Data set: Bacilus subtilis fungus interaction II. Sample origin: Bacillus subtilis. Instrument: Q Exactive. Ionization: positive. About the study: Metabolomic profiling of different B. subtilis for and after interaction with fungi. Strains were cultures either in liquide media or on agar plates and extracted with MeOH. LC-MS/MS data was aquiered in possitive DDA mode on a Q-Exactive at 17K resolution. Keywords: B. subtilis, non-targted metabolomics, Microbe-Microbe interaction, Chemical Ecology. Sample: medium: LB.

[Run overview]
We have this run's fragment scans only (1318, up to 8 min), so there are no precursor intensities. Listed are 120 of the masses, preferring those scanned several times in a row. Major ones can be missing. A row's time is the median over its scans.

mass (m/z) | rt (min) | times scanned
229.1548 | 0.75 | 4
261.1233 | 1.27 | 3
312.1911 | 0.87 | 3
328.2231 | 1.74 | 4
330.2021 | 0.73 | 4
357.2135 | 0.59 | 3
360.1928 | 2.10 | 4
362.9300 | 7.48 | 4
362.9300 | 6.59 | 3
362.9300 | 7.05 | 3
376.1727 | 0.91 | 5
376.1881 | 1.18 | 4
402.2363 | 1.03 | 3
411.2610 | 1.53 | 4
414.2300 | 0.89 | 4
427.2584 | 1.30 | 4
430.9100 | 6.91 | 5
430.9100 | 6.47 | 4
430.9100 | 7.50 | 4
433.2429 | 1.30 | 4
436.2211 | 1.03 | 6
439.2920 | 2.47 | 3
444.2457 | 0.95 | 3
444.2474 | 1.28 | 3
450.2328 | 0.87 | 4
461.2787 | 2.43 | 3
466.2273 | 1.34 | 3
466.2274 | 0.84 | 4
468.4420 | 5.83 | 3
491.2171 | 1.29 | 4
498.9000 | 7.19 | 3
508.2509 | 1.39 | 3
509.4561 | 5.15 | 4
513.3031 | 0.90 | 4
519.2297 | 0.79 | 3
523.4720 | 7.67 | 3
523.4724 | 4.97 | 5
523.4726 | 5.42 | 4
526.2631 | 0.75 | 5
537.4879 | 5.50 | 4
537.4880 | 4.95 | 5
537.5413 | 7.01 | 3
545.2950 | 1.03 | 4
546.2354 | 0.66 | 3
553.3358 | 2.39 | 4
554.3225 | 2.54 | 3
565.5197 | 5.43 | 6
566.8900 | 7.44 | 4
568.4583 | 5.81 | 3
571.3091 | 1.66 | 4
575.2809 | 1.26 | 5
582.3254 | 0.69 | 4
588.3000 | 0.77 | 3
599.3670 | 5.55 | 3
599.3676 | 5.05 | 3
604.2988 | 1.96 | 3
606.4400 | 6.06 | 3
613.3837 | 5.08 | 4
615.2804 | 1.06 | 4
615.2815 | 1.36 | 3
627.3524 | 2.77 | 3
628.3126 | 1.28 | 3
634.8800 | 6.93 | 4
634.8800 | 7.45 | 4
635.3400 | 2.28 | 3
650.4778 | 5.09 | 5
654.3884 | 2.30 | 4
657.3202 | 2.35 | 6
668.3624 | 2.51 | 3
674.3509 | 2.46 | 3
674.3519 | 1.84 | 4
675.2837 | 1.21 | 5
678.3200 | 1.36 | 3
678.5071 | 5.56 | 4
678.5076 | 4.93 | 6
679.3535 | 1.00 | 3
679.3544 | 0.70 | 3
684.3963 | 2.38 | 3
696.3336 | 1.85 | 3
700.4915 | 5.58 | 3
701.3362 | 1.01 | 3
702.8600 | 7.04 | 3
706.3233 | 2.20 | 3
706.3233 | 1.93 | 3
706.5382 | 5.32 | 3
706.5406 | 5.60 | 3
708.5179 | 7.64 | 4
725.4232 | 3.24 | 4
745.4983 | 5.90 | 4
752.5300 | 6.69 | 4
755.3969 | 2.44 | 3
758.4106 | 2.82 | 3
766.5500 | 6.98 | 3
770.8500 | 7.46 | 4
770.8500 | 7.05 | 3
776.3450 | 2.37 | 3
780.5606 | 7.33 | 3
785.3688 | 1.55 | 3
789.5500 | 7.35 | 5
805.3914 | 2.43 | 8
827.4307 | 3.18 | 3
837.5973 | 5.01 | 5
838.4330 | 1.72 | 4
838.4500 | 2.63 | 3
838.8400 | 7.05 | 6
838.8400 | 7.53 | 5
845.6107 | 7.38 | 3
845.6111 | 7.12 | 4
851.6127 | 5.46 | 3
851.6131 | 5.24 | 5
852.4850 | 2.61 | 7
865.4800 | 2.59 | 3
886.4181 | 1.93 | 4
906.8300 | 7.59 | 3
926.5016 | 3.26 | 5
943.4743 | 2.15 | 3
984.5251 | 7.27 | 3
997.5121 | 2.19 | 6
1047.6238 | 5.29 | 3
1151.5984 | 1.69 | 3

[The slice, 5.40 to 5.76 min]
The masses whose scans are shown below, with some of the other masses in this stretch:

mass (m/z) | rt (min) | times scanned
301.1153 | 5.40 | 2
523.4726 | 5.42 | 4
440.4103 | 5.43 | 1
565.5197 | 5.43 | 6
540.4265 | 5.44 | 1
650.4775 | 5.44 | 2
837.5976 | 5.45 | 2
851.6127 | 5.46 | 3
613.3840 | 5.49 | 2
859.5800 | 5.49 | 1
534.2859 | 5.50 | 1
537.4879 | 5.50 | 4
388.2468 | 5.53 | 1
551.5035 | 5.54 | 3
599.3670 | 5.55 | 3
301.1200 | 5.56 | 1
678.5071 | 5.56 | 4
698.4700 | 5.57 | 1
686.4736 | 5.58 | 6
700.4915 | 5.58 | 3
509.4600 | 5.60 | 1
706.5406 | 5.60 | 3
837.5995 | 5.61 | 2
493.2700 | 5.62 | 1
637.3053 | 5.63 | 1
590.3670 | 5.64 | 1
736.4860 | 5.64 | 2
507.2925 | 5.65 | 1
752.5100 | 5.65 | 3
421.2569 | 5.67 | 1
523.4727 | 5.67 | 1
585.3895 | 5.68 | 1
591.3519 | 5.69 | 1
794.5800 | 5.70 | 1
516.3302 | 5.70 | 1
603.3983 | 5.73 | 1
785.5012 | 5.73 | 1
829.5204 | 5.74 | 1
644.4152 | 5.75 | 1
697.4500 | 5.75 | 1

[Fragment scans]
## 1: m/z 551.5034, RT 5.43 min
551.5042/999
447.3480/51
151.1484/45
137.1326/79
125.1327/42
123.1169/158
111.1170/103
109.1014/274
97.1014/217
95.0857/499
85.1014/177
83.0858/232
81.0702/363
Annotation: Tentative composition C35H67O4+. Class: Glycerolipids.
Assigned peaks: 81.0702 = C6H9+ | 83.0858 = C6H11+ | 85.1014 = C6H13+ | 95.0857 = C7H11+ | 97.1014 = C7H13+ | 109.1014 = C8H13+ | 111.1170 = C8H15+ | 123.1169 = C9H15+ | 125.1327 = C9H17+ | 137.1326 = C10H17+ | 151.1484 = C11H19+ | 551.5042 = C35H67O4+ precursor

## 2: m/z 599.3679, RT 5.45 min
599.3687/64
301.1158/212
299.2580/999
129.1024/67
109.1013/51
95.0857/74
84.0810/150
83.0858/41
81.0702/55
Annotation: Fragments with one fitting formula: 129.1024 C6H13N2O+, 109.1013 C8H13+, 95.0857 C7H11+, 84.0810 C5H10N+, 81.0702 C6H9+. Commonly read as 84.0810 (lysine or pipecolate immonium), though other structures fit. Formula: undetermined. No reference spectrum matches.

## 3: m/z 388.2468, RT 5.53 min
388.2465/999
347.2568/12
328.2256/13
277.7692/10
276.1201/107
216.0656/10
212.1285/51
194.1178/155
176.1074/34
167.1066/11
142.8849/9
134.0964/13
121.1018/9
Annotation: Fragments with one fitting formula: 134.0964 C9H12N+, 121.1018 C9H13+. Formula: undetermined. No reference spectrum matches.

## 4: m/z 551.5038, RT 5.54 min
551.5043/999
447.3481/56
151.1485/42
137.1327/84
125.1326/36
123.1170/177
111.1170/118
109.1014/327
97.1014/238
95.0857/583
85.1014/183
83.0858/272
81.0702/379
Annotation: Tentative composition C35H67O4+. Class: Glycerolipids.
Assigned peaks: 81.0702 = C6H9+ | 83.0858 = C6H11+ | 85.1014 = C6H13+ | 95.0857 = C7H11+ | 97.1014 = C7H13+ | 109.1014 = C8H13+ | 111.1170 = C8H15+ | 123.1170 = C9H15+ | 125.1326 = C9H17+ | 137.1327 = C10H17+ | 151.1485 = C11H19+ | 551.5043 = C35H67O4+ precursor

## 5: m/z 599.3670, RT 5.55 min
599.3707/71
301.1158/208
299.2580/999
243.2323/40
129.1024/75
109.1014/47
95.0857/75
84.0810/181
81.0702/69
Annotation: Fragments with one fitting formula: 129.1024 C6H13N2O+, 95.0857 C7H11+, 84.0810 C5H10N+, 81.0702 C6H9+. Commonly read as 84.0810 (lysine or pipecolate immonium), though other structures fit. Formula: undetermined. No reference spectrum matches.

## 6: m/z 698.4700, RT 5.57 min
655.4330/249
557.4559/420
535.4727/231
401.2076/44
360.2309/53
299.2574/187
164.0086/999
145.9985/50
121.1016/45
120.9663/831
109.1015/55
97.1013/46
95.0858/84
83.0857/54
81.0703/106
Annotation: Fragments with one fitting formula: 109.1015 C8H13+, 95.0858 C7H11+, 83.0857 C6H11+, 81.0703 C6H9+. Formula: undetermined. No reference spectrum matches.

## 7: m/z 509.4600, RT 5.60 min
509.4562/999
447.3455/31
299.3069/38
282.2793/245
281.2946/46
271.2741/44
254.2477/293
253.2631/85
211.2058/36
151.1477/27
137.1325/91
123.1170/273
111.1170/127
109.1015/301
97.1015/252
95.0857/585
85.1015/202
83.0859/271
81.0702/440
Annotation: Fragments with one fitting formula: 137.1325 C10H17+, 123.1170 C9H15+, 111.1170 C8H15+, 109.1015 C8H13+, 97.1015 C7H13+, 95.0857 C7H11+, 85.1015 C6H13+, 83.0859 C6H11+, 81.0702 C6H9+. Formula: undetermined. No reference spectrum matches.

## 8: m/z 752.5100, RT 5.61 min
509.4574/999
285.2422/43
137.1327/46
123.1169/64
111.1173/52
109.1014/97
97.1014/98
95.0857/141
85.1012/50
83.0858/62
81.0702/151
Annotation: Formula candidates: C45H70NO8+, score 0.75. If right, neutral C45H69NO8, [M+H]+. Under C45H70NO8+: fragment formulas: 509.4574 C32H61O4+, 285.2422 C17H33O3+, 137.1327 C10H17+, 123.1169 C9H15+, 111.1173 C8H15+, 109.1014 C8H13+, 97.1014 C7H13+, 95.0857 C7H11+, 85.1012 C6H13+, 83.0858 C6H11+, 81.0702 C6H9+. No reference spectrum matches.

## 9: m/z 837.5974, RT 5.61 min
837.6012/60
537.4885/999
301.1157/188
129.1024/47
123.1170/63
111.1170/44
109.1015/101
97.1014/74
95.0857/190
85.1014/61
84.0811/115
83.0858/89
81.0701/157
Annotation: C43H86N2O11P+; most likely C43H85N2O11P as [M+H]+. No structure assigned. Class: Glycerophospholipids.
Assigned peaks: 81.0701 = C6H9+ | 83.0858 = C6H11+ | 84.0811 = C5H10N+ | 85.1014 = C6H13+ | 95.0857 = C7H11+ | 97.1014 = C7H13+ | 109.1015 = C8H13+ | 111.1170 = C8H15+ | 123.1170 = C9H15+ | 129.1024 = C6H13N2O+ | 301.1157 = C9H22N2O7P+ | 537.4885 = C34H65O4+ | 837.6012 = C43H86N2O11P+ precursor
Structure candidates for C43H85N2O11P [M+H]+, most likely first: CCCCCCCCCCCCCCCC(=O)OC(COC(=O)CCCCCCCCCCCCCC)COP(=O)(O)OCC(O)COC(=O)C(N)CCCCN, p=0.17 | CCCCCCCCCCCCCCCC(=O)OCC(COP(=O)(O)OCC(O)COC(=O)C(N)CCCCN)OC(=O)CCCCCCCCCCCCCC (in silico), p=0.06 | other, p=0.77

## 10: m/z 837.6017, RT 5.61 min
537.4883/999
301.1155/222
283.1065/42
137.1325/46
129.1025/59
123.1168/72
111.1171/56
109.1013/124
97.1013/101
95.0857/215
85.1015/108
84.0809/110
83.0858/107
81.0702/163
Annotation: C43H86N2O11P+; most likely C43H85N2O11P as [M+H]+. No structure assigned. Class: Glycerophospholipids.
Assigned peaks: 81.0702 = C6H9+ | 83.0858 = C6H11+ | 84.0809 = C5H10N+ | 85.1015 = C6H13+ | 95.0857 = C7H11+ | 97.1013 = C7H13+ | 109.1013 = C8H13+ | 111.1171 = C8H15+ | 123.1168 = C9H15+ | 129.1025 = C6H13N2O+ | 137.1325 = C10H17+ | 283.1065 = C9H20N2O6P+ | 537.4883 = C34H65O4+
Structure candidates for C43H85N2O11P [M+H]+, most likely first: CCCCCCCCCCCCCCCC(=O)OC(COC(=O)CCCCCCCCCCCCCC)COP(=O)(O)OCC(O)COC(=O)C(N)CCCCN, p=0.17 | CCCCCCCCCCCCCCCC(=O)OCC(COP(=O)(O)OCC(O)COC(=O)C(N)CCCCN)OC(=O)CCCCCCCCCCCCCC (in silico), p=0.06 | other, p=0.77

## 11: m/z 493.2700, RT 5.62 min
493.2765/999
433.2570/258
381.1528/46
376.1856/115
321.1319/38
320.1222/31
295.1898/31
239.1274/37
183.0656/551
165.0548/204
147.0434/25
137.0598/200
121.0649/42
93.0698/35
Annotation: Fragments with one fitting formula: 121.0649 C8H9O+, 93.0698 C7H9+. Formula: undetermined. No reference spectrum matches.

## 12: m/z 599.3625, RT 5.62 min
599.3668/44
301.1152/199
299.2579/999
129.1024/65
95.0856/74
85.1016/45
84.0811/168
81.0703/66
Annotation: Fragments with one fitting formula: 129.1024 C6H13N2O+, 95.0856 C7H11+, 84.0811 C5H10N+, 81.0703 C6H9+. Commonly read as 84.0811 (lysine or pipecolate immonium), though other structures fit. Formula: undetermined. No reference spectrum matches.

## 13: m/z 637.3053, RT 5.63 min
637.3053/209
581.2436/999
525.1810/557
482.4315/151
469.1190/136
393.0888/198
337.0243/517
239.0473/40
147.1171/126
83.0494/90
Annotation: [M+H]+ of C33H50O8P2; best candidate, uncertain: CC(C)(C)c1ccc(OP2(=O)OCC3(CO2)COP(=O)(Oc2ccc(C(C)(C)C)cc2C(C)(C)C)OC3)c(C(C)(C)C)c1. Class: Organic phosphoric acids and derivatives.
Assigned peaks: 83.0494 = C5H7O+ | 147.1171 = C11H15+ | 239.0473 = C11H12O4P+ | 337.0243 = C11H15O8P2+ | 469.1190 = C21H27O8P2+ | 525.1810 = C25H35O8P2+ | 581.2436 = C29H43O8P2+ (loss of C4H8) | 637.3053 = C33H51O8P2+ precursor
Structure candidates for C33H50O8P2 [M+H]+, most likely first: CC(C)(C)c1ccc(OP2(=O)OCC3(CO2)COP(=O)(Oc2ccc(C(C)(C)C)cc2C(C)(C)C)OC3)c(C(C)(C)C)c1, p=0.64 | other, p=0.36

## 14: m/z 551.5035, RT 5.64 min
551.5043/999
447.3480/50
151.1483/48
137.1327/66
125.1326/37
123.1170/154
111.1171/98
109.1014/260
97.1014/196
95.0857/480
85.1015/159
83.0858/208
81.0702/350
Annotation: Tentative composition C35H67O4+. Class: Glycerolipids.
Assigned peaks: 81.0702 = C6H9+ | 83.0858 = C6H11+ | 85.1015 = C6H13+ | 95.0857 = C7H11+ | 97.1014 = C7H13+ | 109.1014 = C8H13+ | 111.1171 = C8H15+ | 123.1170 = C9H15+ | 125.1326 = C9H17+ | 137.1327 = C10H17+ | 151.1483 = C11H19+ | 551.5043 = C35H67O4+ precursor

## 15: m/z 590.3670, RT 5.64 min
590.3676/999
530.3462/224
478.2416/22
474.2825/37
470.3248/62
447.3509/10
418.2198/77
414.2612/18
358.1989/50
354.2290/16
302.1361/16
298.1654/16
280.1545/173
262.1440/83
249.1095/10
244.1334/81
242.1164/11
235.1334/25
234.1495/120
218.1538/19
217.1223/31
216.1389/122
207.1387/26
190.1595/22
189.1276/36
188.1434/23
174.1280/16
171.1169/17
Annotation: Mass differences fit C2H4O2 to 530.3462. Formula candidates: C26H57NO11P+, score 0.72; C31H53NNaO8+, score 0.28. If right, neutral C26H56NO11P, [M+H]+. Under C26H57NO11P+: fragment formulas: 530.3462 C24H53NO9P+, 478.2416 C18H41NO11P+, 474.2825 C20H45NO9P+, 470.3248 C22H49NO7P+, 418.2198 C16H37NO9P+, 414.2612 C18H41NO7P+, 358.1989 C14H33NO7P+, 302.1361 C10H25NO7P+, 298.1654 C15H24NO5+, 280.1545 C15H22NO4+, 262.1440 C15H20NO3+, 244.1334 C15H18NO2+, 242.1164 C8H21NO5P+, 235.1334 C14H19O3+, 234.1495 C14H20NO2+, 218.1538 C14H20NO+, 217.1223 C14H17O2+, 216.1389 C14H18NO+, 207.1387 C13H19O2+, 190.1595 C13H20N+, 189.1276 C13H17O+, 188.1434 C13H18N+, 174.1280 C12H16N+, 171.1169 C13H15+. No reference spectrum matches.

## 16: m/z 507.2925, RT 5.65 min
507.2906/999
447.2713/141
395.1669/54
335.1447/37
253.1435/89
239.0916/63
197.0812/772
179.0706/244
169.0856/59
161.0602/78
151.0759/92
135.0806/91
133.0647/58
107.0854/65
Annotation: Mass differences fit C2H4O2 to 447.2713. Fragments with one fitting formula: 151.0759 C9H11O2+, 135.0806 C9H11O+, 107.0854 C8H11+. Formula: undetermined. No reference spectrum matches.

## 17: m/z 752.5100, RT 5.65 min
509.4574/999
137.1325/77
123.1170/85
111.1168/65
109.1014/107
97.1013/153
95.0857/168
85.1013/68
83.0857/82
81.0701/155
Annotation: Formula candidates: C45H70NO8+, score 0.76. If right, neutral C45H69NO8, [M+H]+. Under C45H70NO8+: peaks explained: 509.4574 C32H61O4+, 137.1325 C10H17+, 123.1170 C9H15+, 111.1168 C8H15+, 109.1014 C8H13+, 97.1013 C7H13+, 95.0857 C7H11+, 85.1013 C6H13+, 83.0857 C6H11+, 81.0701 C6H9+. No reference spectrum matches.

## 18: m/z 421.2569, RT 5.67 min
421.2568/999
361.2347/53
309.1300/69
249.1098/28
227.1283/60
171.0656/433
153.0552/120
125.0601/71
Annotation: C22H38NaO6+; most likely C22H38O6 as [M+Na]+. No structure assigned.
Assigned peaks: 125.0601 = C7H9O2+ | 153.0552 = C8H9O3+ | 171.0656 = C8H11O4+ | 227.1283 = C12H19O4+ | 249.1098 = C12H18NaO4+ | 361.2347 = C20H34NaO4+ (loss of C2H4O2) | 421.2568 = C22H38NaO6+ precursor

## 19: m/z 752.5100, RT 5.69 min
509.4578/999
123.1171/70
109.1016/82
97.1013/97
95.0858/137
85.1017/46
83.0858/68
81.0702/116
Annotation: Fragments with one fitting formula: 123.1171 C9H15+, 109.1016 C8H13+, 97.1013 C7H13+, 95.0858 C7H11+, 83.0858 C6H11+, 81.0702 C6H9+. Formula: undetermined. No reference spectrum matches.

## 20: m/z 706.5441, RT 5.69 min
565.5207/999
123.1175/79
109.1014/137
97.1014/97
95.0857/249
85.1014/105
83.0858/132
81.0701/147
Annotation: Fragments with one fitting formula: 123.1175 C9H15+, 109.1014 C8H13+, 97.1014 C7H13+, 95.0857 C7H11+, 85.1014 C6H13+, 83.0858 C6H11+, 81.0701 C6H9+. Formula candidates: C42H76NO5S+, score 0.08. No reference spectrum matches.

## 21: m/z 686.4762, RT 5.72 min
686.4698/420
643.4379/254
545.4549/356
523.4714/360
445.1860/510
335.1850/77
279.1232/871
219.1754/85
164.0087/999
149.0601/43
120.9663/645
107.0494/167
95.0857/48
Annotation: Tentative composition C37H69NO8P+.

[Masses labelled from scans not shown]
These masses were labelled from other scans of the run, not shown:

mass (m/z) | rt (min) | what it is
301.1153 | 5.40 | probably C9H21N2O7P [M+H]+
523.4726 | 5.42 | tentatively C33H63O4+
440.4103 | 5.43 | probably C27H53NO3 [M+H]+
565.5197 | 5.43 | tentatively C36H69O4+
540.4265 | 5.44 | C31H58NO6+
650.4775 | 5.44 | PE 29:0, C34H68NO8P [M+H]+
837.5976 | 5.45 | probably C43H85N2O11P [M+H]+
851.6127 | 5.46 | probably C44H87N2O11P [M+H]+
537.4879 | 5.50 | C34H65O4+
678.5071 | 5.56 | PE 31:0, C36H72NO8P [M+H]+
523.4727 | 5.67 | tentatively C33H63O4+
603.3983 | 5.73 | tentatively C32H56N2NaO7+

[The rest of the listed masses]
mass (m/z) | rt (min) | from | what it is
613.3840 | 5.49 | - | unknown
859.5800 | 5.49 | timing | probably [M+Na]+ of the molecule that gives 837.5976 (C43H85N2O11P)
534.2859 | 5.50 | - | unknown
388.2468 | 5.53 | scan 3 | unknown
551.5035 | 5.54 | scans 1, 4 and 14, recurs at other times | tentatively C35H67O4+ (perhaps background, or a peak's tail)
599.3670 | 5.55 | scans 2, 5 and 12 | unknown
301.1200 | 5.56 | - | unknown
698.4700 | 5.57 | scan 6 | unknown
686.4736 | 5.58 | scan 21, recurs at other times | tentatively C37H69NO8P+ (perhaps background, or a peak's tail)
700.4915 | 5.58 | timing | probably [M+Na]+ of the molecule that gives 678.5071 (PE 31:0)
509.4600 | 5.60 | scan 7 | unknown
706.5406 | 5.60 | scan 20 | unknown
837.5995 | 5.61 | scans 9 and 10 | probably C43H85N2O11P [M+H]+
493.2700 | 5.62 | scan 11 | unknown
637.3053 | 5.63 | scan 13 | tentatively CC(C)(C)c1ccc(OP2(=O)OCC3(CO2)COP(=O)(Oc2ccc(C(C)(C)C)cc2C(C)(C)C)OC3)c(C(C)(C)C)c1, C33H50O8P2 [M+H]+, usually a lab contaminant
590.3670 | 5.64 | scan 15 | unknown
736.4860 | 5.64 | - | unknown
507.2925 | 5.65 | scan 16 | unknown
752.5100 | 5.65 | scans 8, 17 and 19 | unknown
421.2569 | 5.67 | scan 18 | probably C22H38O6 [M+Na]+
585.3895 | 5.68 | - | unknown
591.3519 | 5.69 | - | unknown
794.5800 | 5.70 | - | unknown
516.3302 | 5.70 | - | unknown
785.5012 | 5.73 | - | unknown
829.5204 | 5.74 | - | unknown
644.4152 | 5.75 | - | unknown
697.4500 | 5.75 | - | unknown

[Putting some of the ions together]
- At 5.45 min, 2 masses probably come from one molecule, C43H85N2O11P: 837.5976 [M+H]+ and 859.5800 [M+Na]+.
- At 5.56 min, 2 masses probably come from one molecule, PE 31:0 (C36H72NO8P): 678.5071 [M+H]+ and 700.4915 [M+Na]+.